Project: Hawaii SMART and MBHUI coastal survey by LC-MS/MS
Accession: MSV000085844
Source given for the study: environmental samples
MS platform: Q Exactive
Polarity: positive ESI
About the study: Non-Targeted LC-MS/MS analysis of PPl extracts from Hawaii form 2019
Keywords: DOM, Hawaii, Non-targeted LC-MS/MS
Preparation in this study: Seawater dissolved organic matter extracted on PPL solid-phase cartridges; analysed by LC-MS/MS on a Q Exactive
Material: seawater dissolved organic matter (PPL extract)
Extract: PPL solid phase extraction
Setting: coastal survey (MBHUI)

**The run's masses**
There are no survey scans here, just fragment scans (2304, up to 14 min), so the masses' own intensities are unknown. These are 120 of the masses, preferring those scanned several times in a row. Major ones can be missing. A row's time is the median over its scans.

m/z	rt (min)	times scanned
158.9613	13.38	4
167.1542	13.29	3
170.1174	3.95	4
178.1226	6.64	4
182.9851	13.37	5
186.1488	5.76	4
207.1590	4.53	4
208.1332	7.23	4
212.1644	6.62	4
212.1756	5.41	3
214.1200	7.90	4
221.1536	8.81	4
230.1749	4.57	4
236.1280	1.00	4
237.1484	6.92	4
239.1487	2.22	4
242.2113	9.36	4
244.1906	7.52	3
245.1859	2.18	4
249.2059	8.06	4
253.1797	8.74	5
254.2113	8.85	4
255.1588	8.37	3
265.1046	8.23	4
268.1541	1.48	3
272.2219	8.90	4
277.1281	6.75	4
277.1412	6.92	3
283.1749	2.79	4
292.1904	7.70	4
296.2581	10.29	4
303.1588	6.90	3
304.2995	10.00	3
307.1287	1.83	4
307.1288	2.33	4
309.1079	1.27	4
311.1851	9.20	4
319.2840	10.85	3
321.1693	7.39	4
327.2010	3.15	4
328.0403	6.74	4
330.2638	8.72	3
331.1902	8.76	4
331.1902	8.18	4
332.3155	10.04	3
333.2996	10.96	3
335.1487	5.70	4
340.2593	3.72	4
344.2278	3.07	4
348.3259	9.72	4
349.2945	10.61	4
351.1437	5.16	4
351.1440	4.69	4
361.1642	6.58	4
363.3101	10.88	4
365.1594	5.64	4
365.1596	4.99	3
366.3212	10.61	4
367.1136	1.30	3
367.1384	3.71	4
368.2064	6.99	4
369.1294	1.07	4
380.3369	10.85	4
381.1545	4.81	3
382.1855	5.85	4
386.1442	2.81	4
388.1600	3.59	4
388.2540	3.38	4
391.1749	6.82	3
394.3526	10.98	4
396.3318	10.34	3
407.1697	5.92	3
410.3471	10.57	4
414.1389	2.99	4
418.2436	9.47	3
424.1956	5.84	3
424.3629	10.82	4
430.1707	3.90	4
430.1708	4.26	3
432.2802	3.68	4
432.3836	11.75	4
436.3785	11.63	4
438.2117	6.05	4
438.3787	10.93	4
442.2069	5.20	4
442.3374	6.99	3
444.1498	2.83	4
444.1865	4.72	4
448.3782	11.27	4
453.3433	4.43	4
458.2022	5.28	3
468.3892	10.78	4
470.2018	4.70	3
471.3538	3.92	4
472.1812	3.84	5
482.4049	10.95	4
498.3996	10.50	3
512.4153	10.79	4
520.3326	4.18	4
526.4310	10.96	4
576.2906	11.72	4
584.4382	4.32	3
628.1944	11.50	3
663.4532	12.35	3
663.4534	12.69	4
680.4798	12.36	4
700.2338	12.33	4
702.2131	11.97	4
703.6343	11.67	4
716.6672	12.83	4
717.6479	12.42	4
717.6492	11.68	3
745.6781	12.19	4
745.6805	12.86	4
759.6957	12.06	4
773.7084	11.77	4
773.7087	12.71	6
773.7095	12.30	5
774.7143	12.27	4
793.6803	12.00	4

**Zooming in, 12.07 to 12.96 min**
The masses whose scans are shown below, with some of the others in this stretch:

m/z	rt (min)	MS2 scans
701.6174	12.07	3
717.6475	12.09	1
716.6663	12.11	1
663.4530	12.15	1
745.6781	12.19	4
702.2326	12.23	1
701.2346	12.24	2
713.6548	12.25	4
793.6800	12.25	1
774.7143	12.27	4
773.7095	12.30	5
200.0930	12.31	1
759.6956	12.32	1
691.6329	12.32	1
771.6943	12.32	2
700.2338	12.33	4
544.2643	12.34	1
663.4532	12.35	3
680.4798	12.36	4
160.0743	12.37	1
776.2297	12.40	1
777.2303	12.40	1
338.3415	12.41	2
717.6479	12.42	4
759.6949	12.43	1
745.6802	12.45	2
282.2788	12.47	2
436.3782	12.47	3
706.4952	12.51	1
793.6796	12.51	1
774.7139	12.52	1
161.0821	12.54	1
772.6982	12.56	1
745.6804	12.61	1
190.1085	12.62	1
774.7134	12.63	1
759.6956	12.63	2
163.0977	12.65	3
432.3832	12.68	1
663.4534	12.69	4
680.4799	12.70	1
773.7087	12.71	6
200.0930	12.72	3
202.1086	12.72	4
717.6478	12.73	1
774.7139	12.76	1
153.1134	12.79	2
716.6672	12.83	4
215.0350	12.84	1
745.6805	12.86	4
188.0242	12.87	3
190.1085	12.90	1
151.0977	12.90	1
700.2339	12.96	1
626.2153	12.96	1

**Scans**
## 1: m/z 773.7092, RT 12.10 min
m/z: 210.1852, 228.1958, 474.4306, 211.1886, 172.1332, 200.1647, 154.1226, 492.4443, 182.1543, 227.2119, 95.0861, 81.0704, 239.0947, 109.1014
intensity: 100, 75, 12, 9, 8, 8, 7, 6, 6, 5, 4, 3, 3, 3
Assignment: Low-mass fragments fit 172.1332 C9H18NO2+, 154.1226 C9H16NO+.

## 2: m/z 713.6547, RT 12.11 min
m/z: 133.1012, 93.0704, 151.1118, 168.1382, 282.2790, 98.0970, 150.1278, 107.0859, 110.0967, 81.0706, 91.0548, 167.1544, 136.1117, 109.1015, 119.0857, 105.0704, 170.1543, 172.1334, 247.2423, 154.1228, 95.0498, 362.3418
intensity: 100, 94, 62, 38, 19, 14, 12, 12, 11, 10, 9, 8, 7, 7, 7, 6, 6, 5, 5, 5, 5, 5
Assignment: Candidate ion formulas, none certain: C46H85N2O3+ 0.65. Top candidate: [M+H]+ of C46H84N2O3. Under C46H85N2O3+: fragment formulas: 362.3418 C24H44NO+, 282.2790 C18H36NO+, 247.2423 C18H31+, 172.1334 C9H18NO2+, 170.1543 C10H20NO+, 168.1382 C10H18NO+, 167.1544 C10H19N2+, 154.1228 C9H16NO+, 151.1118 C10H15O+, 150.1278 C10H16N+, 136.1117 C9H14N+, 133.1012 C10H13+, 119.0857 C9H11+, 110.0967 C7H12N+, 109.1015 C8H13+, 107.0859 C8H11+, 105.0704 C8H9+, 98.0970 C6H12N+, 95.0498 C6H7O+, 93.0704 C7H9+, 91.0548 C7H7+, 81.0706 C6H9+.

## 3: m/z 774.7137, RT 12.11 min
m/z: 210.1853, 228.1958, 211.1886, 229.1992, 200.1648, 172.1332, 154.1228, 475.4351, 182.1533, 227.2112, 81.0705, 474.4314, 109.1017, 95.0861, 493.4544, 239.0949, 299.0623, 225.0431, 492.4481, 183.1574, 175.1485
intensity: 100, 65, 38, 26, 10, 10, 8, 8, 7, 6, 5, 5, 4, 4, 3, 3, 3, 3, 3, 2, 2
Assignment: Low-mass fragments fit 172.1332 C9H18NO2+, 154.1228 C9H16NO+.

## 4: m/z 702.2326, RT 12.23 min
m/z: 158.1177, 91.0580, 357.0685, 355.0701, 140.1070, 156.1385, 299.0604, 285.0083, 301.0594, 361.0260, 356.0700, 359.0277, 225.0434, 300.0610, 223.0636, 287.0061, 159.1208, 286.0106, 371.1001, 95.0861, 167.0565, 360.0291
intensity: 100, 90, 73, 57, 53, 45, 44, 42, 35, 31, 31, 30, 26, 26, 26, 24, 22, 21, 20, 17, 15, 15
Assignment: Low-mass fragments fit 167.0565 C6H7N4O2+, 158.1177 C8H16NO2+, 156.1385 C9H18NO+, 140.1070 C8H14NO+, 95.0861 C7H11+.

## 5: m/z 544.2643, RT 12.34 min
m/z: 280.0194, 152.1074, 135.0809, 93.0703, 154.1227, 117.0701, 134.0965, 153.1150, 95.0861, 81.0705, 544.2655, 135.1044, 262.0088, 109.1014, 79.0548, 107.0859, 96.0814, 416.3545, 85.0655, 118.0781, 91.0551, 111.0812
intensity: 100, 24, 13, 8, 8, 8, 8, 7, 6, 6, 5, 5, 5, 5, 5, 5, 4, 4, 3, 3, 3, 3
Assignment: Low-mass fragments fit 154.1227 C9H16NO+, 152.1074 C9H14NO+, 135.0809 C9H11O+, 134.0965 C9H12N+, 117.0701 C9H9+, 109.1014 C8H13+, 95.0861 C7H11+, 93.0703 C7H9+, 81.0705 C6H9+.

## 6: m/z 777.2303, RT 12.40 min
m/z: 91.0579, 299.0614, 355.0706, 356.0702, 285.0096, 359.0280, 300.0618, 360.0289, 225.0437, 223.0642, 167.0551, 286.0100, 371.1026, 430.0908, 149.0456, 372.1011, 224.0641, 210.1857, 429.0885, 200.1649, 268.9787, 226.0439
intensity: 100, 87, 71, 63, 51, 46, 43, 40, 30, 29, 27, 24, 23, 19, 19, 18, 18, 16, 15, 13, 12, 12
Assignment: Reads as siloxane background ion.

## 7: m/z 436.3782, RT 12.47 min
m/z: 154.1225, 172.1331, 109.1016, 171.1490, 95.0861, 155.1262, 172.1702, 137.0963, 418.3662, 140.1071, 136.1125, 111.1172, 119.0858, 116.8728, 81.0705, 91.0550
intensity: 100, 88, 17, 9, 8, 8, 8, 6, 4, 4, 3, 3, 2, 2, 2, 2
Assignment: Ion C27H50NO3+, likely [M+H]+ of C27H49NO3; structure open.
Assigned peaks:
  95.0861 C7H11+
  109.1016 C8H13+
  137.0963 C9H13O+
  154.1225 C9H16NO+
  172.1331 C9H18NO2+
  172.1702 C10H22NO+

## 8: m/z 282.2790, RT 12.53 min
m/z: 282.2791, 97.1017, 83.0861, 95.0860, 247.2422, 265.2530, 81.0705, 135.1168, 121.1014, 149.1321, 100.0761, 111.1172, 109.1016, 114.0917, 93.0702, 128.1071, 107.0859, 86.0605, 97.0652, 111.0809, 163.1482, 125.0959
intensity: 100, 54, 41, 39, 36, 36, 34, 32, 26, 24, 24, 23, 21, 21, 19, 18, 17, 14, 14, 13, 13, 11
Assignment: Composition C18H36NO+; not identified further. Possibly formed in the source.
Assigned peaks:
  81.0705 C6H9+
  83.0861 C6H11+ (C12H25NO lost)
  86.0605 C4H8NO+ (C14H28 lost)
  93.0702 C7H9+
  95.0860 C7H11+ (C11H25NO lost)
  97.0652 C6H9O+ (C12H27N lost)
  97.1017 C7H13+ (C11H23NO lost)
  100.0761 C5H10NO+ (C13H26 lost)
  107.0859 C8H11+
  109.1016 C8H13+ (C10H23NO lost)
  111.0809 C7H11O+ (C11H25N lost)
  111.1172 C8H15+ (C10H21NO lost)
  114.0917 C6H12NO+ (C12H24 lost)
  121.1014 C9H13+
  125.0959 C8H13O+ (C10H23N lost)
  128.1071 C7H14NO+ (C11H22 lost)
  135.1168 C10H15+
  149.1321 C11H17+
  247.2422 C18H31+ (H2O + NH3 lost)
  265.2530 C18H33O+ (NH3 lost)
  282.2791 precursor

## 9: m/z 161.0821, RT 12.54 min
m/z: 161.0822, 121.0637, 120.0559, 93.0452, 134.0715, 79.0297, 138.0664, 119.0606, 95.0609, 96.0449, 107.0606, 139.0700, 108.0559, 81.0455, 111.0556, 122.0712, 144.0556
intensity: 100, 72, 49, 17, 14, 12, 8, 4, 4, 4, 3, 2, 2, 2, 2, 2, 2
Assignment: Composition C8H9N4+; not identified further.
Assigned peaks:
  79.0297 C4H3N2+ (C4H6N2 lost)
  93.0452 C5H5N2+ (C3H4N2 lost)
  95.0609 C5H7N2+ (C3H2N2 lost)
  107.0606 C6H7N2+ (C2H2N2 lost)
  119.0606 C7H7N2+ (CH2N2 lost)
  120.0559 C6H6N3+ (C2H3N lost)
  121.0637 C6H7N3+•
  134.0715 C7H8N3+ (HCN lost)
  161.0822 precursor

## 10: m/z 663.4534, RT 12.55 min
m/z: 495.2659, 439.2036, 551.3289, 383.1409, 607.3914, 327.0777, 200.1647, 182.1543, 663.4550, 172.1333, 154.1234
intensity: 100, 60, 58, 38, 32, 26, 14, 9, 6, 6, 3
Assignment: [M+H]+ of C42H63O4P. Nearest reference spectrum Tris(2,4-di-tert-butylphenyl)phosphate, CC(C)(C)c1ccc(OP(=O)(Oc2ccc(C(C)(C)C)cc2C(C)(C)C)Oc2ccc(C(C)(C)C)cc2C(C)(C)C)c(C(C)(C)C)c1; the fit is partial, so an isomer is as likely. Belongs to Organic acids and derivatives > Organic phosphoric acids and derivatives.
Assigned peaks:
  383.1409 C22H24O4P+
  439.2036 C26H32O4P+
  495.2659 C30H40O4P+ (C12H24 lost)
  551.3289 C34H48O4P+ (C8H16 lost)
  607.3914 C38H56O4P+ (C4H8 lost)
  663.4550 precursor

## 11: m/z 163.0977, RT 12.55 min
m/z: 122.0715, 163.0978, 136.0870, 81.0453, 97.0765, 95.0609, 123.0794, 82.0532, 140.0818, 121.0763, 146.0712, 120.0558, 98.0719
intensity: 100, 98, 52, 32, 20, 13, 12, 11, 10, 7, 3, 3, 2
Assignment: Composition C8H11N4+; not identified further.
Assigned peaks:
  81.0453 C4H5N2+ (C4H6N2 lost)
  95.0609 C5H7N2+ (C3H4N2 lost)
  97.0765 C5H9N2+ (C3H2N2 lost)
  121.0763 C7H9N2+ (CH2N2 lost)
  122.0715 C6H8N3+ (C2H3N lost)
  123.0794 C6H9N3+•
  136.0870 C7H10N3+ (HCN lost)
  163.0978 precursor

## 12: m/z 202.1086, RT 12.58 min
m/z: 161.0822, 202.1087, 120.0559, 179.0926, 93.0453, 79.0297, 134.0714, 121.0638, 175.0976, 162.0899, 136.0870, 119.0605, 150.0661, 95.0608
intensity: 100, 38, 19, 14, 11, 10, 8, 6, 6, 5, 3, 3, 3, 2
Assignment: Composition C10H12N5+; not identified further.
Assigned peaks:
  79.0297 C4H3N2+ (C6H9N3 lost)
  93.0453 C5H5N2+ (C5H7N3 lost)
  120.0559 C6H6N3+ (C4H6N2 lost)
  134.0714 C7H8N3+ (C3H4N2 lost)
  161.0822 C8H9N4+ (C2H3N lost)
  175.0976 C9H11N4+ (HCN lost)
  202.1087 precursor

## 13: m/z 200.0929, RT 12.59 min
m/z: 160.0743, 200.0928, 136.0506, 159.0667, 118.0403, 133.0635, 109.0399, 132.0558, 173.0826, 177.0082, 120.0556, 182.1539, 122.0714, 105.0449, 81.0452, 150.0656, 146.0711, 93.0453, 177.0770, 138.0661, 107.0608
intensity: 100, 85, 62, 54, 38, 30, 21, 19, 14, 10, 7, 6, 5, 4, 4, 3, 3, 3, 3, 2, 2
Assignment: Composition C10H10N5+; not identified further.
Assigned peaks:
  105.0449 C6H5N2+ (C4H5N3 lost)
  118.0403 C6H4N3+ (C4H6N2 lost)
  120.0556 C6H6N3+ (C4H4N2 lost)
  122.0714 C6H8N3+ (C4H2N2 lost)
  132.0558 C7H6N3+ (C3H4N2 lost)
  133.0635 C7H7N3+•
  159.0667 C8H7N4+ (C2H3N lost)
  160.0743 C8H8N4+•
  173.0826 C9H9N4+ (HCN lost)
  200.0928 precursor

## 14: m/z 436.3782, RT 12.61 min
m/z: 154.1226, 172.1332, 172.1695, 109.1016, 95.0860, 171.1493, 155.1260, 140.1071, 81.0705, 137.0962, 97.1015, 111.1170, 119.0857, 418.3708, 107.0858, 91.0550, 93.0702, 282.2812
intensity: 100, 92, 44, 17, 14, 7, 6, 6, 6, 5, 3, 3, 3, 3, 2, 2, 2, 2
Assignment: Ion C27H50NO3+, likely [M+H]+ of C27H49NO3; structure open.
Assigned peaks:
  81.0705 C6H9+
  95.0860 C7H11+
  109.1016 C8H13+
  137.0962 C9H13O+
  140.1071 C8H14NO+
  154.1226 C9H16NO+
  172.1332 C9H18NO2+
  172.1695 C10H22NO+

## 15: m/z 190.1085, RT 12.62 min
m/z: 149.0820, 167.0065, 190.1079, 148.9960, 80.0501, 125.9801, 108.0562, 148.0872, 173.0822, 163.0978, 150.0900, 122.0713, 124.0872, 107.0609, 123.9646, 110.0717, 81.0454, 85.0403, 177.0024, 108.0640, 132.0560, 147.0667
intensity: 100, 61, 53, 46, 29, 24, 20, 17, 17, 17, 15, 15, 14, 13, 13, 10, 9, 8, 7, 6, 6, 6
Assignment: Composition C9H12N5+; not identified further.
Assigned peaks:
  80.0501 C5H6N+ (C4H6N4 lost)
  81.0454 C4H5N2+ (C5H7N3 lost)
  107.0609 C6H7N2+ (C3H5N3 lost)
  108.0562 C5H6N3+ (C4H6N2 lost)
  110.0717 C5H8N3+ (C4H4N2 lost)
  122.0713 C6H8N3+ (C3H4N2 lost)
  124.0872 C6H10N3+ (C3H2N2 lost)
  132.0560 C7H6N3+ (C2H6N2 lost)
  147.0667 C7H7N4+ (C2H5N lost)
  148.0872 C8H10N3+ (CH2N2 lost)
  149.0820 C7H9N4+ (C2H3N lost)
  150.0900 C7H10N4+•
  163.0978 C8H11N4+ (HCN lost)
  173.0822 C9H9N4+ (NH3 lost)
  190.1079 precursor

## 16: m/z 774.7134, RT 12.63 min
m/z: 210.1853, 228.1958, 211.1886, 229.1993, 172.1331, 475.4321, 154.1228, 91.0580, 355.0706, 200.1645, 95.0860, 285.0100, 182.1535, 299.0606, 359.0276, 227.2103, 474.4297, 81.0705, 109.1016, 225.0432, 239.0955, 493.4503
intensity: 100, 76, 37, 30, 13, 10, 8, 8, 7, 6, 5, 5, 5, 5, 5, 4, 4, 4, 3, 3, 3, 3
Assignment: Low-mass fragments fit 154.1228 C9H16NO+, 95.0860 C7H11+.

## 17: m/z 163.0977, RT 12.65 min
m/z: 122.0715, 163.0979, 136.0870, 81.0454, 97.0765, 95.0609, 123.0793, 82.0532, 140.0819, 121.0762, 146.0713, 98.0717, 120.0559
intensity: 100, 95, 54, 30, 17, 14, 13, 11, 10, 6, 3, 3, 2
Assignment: Composition C8H11N4+; not identified further.
Assigned peaks:
  81.0454 C4H5N2+ (C4H6N2 lost)
  95.0609 C5H7N2+ (C3H4N2 lost)
  97.0765 C5H9N2+ (C3H2N2 lost)
  121.0762 C7H9N2+ (CH2N2 lost)
  122.0715 C6H8N3+ (C2H3N lost)
  123.0793 C6H9N3+•
  136.0870 C7H10N3+ (HCN lost)
  163.0979 precursor

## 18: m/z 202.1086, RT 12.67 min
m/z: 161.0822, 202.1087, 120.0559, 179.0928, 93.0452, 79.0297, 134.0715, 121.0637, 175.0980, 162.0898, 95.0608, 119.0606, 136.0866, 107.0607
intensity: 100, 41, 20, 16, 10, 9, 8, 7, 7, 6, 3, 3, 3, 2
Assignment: Composition C10H12N5+; not identified further.
Assigned peaks:
  79.0297 C4H3N2+ (C6H9N3 lost)
  93.0452 C5H5N2+ (C5H7N3 lost)
  120.0559 C6H6N3+ (C4H6N2 lost)
  134.0715 C7H8N3+ (C3H4N2 lost)
  161.0822 C8H9N4+ (C2H3N lost)
  175.0980 C9H11N4+ (HCN lost)
  202.1087 precursor

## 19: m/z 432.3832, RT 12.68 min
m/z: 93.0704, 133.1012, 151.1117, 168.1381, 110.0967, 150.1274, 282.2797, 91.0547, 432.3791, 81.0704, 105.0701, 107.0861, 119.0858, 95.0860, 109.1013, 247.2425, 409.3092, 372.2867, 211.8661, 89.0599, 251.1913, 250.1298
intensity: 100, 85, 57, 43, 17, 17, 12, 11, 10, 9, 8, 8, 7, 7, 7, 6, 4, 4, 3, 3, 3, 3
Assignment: Ion C28H50NO2+, likely [M+H]+ of C28H49NO2; structure open.
Assigned peaks:
  81.0704 C6H9+
  91.0547 C7H7+
  93.0704 C7H9+
  95.0860 C7H11+
  105.0701 C8H9+
  107.0861 C8H11+
  109.1013 C8H13+
  110.0967 C7H12N+
  119.0858 C9H11+
  133.1012 C10H13+
  150.1274 C10H16N+
  151.1117 C10H15O+
  168.1381 C10H18NO+
  247.2425 C18H31+ (C10H19NO2 lost)
  282.2797 C18H36NO+ (C10H14O lost)

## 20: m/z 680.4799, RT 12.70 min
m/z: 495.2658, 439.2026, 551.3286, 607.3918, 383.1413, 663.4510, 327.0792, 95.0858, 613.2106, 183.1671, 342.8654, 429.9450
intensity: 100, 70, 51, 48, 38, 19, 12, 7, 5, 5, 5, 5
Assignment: Appears at about the same time as scan 10, and the two masses fit one molecule, C42H63O4P, as [M+H]+ there and [M+NH4]+ here. [M+NH4]+ of C42H63O4P, probably Tris(2,4-di-tert-butylphenyl)phosphate, CC(C)(C)c1ccc(OP(=O)(Oc2ccc(C(C)(C)C)cc2C(C)(C)C)Oc2ccc(C(C)(C)C)cc2C(C)(C)C)c(C(C)(C)C)c1. Class: Organic phosphoric acids and derivatives.
Candidates for C42H63O4P [M+NH4]+, with the chance of each:
  Tris(2,4-di-tert-butylphenyl)phosphate, CC(C)(C)c1ccc(OP(=O)(Oc2ccc(C(C)(C)C)cc2C(C)(C)C)Oc2ccc(C(C)(C)C)cc2C(C)(C)C)c(C(C)(C)C)c1: 0.83
  something else: 0.17
Assigned peaks:
  95.0858 C7H11+
  327.0792 C18H16O4P+
  383.1413 C22H24O4P+
  495.2658 C30H40O4P+ (C12H27N lost)
  551.3286 C34H48O4P+ (C8H19N lost)
  607.3918 C38H56O4P+ (C4H11N lost)

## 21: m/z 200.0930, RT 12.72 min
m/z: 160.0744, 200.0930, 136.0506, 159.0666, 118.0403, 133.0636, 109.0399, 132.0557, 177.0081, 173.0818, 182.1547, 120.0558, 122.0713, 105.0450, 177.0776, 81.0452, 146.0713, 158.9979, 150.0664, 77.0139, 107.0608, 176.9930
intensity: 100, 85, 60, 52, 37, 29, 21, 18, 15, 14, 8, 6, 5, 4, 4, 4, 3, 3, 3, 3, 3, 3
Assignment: Composition C10H10N5+; not identified further.
Assigned peaks:
  105.0450 C6H5N2+ (C4H5N3 lost)
  118.0403 C6H4N3+ (C4H6N2 lost)
  120.0558 C6H6N3+ (C4H4N2 lost)
  122.0713 C6H8N3+ (C4H2N2 lost)
  132.0557 C7H6N3+ (C3H4N2 lost)
  133.0636 C7H7N3+•
  159.0666 C8H7N4+ (C2H3N lost)
  160.0744 C8H8N4+•
  173.0818 C9H9N4+ (HCN lost)
  200.0930 precursor

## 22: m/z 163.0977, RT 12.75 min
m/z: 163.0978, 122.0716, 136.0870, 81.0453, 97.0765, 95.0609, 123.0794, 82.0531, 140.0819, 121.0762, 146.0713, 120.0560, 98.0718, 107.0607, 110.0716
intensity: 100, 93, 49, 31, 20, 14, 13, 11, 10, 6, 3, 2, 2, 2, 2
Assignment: Composition C8H11N4+; not identified further.
Assigned peaks:
  81.0453 C4H5N2+ (C4H6N2 lost)
  95.0609 C5H7N2+ (C3H4N2 lost)
  97.0765 C5H9N2+ (C3H2N2 lost)
  121.0762 C7H9N2+ (CH2N2 lost)
  122.0716 C6H8N3+ (C2H3N lost)
  123.0794 C6H9N3+•
  136.0870 C7H10N3+ (HCN lost)
  163.0978 precursor

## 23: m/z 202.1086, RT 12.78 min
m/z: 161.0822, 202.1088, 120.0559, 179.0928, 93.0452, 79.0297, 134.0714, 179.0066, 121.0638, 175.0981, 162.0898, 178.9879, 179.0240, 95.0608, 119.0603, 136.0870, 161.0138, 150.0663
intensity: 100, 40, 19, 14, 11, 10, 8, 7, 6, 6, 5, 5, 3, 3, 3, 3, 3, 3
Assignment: Composition C10H12N5+; not identified further.
Assigned peaks:
  79.0297 C4H3N2+ (C6H9N3 lost)
  93.0452 C5H5N2+ (C5H7N3 lost)
  120.0559 C6H6N3+ (C4H6N2 lost)
  134.0714 C7H8N3+ (C3H4N2 lost)
  161.0822 C8H9N4+ (C2H3N lost)
  175.0981 C9H11N4+ (HCN lost)
  202.1088 precursor

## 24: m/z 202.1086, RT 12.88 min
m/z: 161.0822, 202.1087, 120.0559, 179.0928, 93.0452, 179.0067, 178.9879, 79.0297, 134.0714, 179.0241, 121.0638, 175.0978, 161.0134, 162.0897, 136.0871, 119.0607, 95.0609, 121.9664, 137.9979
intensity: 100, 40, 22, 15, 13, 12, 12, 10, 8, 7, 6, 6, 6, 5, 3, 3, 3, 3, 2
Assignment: Composition C10H12N5+; not identified further.
Assigned peaks:
  79.0297 C4H3N2+ (C6H9N3 lost)
  93.0452 C5H5N2+ (C5H7N3 lost)
  120.0559 C6H6N3+ (C4H6N2 lost)
  134.0714 C7H8N3+ (C3H4N2 lost)
  161.0822 C8H9N4+ (C2H3N lost)
  175.0978 C9H11N4+ (HCN lost)
  202.1087 precursor

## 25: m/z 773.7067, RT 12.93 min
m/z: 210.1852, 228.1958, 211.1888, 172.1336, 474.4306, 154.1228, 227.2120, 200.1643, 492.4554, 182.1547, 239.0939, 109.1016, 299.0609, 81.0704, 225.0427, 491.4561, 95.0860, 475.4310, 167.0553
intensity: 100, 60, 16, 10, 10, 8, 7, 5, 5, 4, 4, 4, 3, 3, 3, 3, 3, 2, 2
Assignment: Low-mass fragments fit 172.1336 C9H18NO2+, 154.1228 C9H16NO+.

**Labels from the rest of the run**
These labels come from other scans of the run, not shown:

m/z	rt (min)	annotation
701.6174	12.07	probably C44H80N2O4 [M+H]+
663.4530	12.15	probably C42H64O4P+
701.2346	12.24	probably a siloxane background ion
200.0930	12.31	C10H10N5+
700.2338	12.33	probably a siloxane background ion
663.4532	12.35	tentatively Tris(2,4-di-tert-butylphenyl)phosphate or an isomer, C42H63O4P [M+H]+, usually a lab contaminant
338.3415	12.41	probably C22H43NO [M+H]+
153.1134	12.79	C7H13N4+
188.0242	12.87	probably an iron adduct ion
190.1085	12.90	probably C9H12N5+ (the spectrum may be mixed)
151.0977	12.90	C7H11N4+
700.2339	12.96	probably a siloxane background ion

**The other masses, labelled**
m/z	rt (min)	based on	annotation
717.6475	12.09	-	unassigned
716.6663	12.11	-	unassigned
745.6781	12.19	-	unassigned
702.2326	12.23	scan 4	unassigned
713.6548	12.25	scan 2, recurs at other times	unassigned (perhaps background, or a peak's tail)
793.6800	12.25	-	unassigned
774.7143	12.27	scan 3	unassigned
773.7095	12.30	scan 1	unassigned
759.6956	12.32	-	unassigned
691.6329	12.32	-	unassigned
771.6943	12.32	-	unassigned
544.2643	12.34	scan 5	unassigned
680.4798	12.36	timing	probably [M+NH4]+ of the molecule that gives 663.4532 (tentatively Tris(2,4-di-tert-butylphenyl)phosphate or an isomer), usually a lab contaminant
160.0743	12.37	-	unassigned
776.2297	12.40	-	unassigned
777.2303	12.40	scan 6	probably a siloxane background ion
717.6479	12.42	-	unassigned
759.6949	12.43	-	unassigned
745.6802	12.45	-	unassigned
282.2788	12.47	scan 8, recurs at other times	C18H36NO+ (perhaps background, or a peak's tail)
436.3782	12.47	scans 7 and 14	probably C27H49NO3 [M+H]+
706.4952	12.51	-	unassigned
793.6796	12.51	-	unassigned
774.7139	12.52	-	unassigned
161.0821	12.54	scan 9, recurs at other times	C8H9N4+ (perhaps background, or a peak's tail)
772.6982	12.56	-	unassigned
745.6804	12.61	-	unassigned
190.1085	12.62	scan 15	C9H12N5+
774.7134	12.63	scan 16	unassigned
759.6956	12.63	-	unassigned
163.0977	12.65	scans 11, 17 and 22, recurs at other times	C8H11N4+ (perhaps background, or a peak's tail)
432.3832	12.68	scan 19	probably C28H49NO2 [M+H]+
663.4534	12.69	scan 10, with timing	probably [M+H]+ of the molecule that gives 680.4799 (likely Tris(2,4-di-tert-butylphenyl)phosphate), usually a lab contaminant
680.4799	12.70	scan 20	likely Tris(2,4-di-tert-butylphenyl)phosphate, C42H63O4P [M+NH4]+, usually a lab contaminant
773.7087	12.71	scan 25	unassigned
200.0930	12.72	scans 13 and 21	C10H10N5+
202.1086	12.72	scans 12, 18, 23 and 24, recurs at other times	C10H12N5+ (perhaps background, or a peak's tail)
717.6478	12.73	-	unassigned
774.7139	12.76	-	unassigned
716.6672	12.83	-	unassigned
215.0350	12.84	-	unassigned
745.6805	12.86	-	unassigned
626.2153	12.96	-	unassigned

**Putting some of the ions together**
- At 12.35 min, 2 masses probably come from one molecule, tentatively Tris(2,4-di-tert-butylphenyl)phosphate or an isomer (C42H63O4P), usually a lab contaminant: 663.4532 [M+H]+ and 680.4798 [M+NH4]+.
- At 12.70 min, 2 masses probably come from one molecule, likely Tris(2,4-di-tert-butylphenyl)phosphate (C42H63O4P), usually a lab contaminant: 680.4799 [M+NH4]+ and 663.4534 [M+H]+.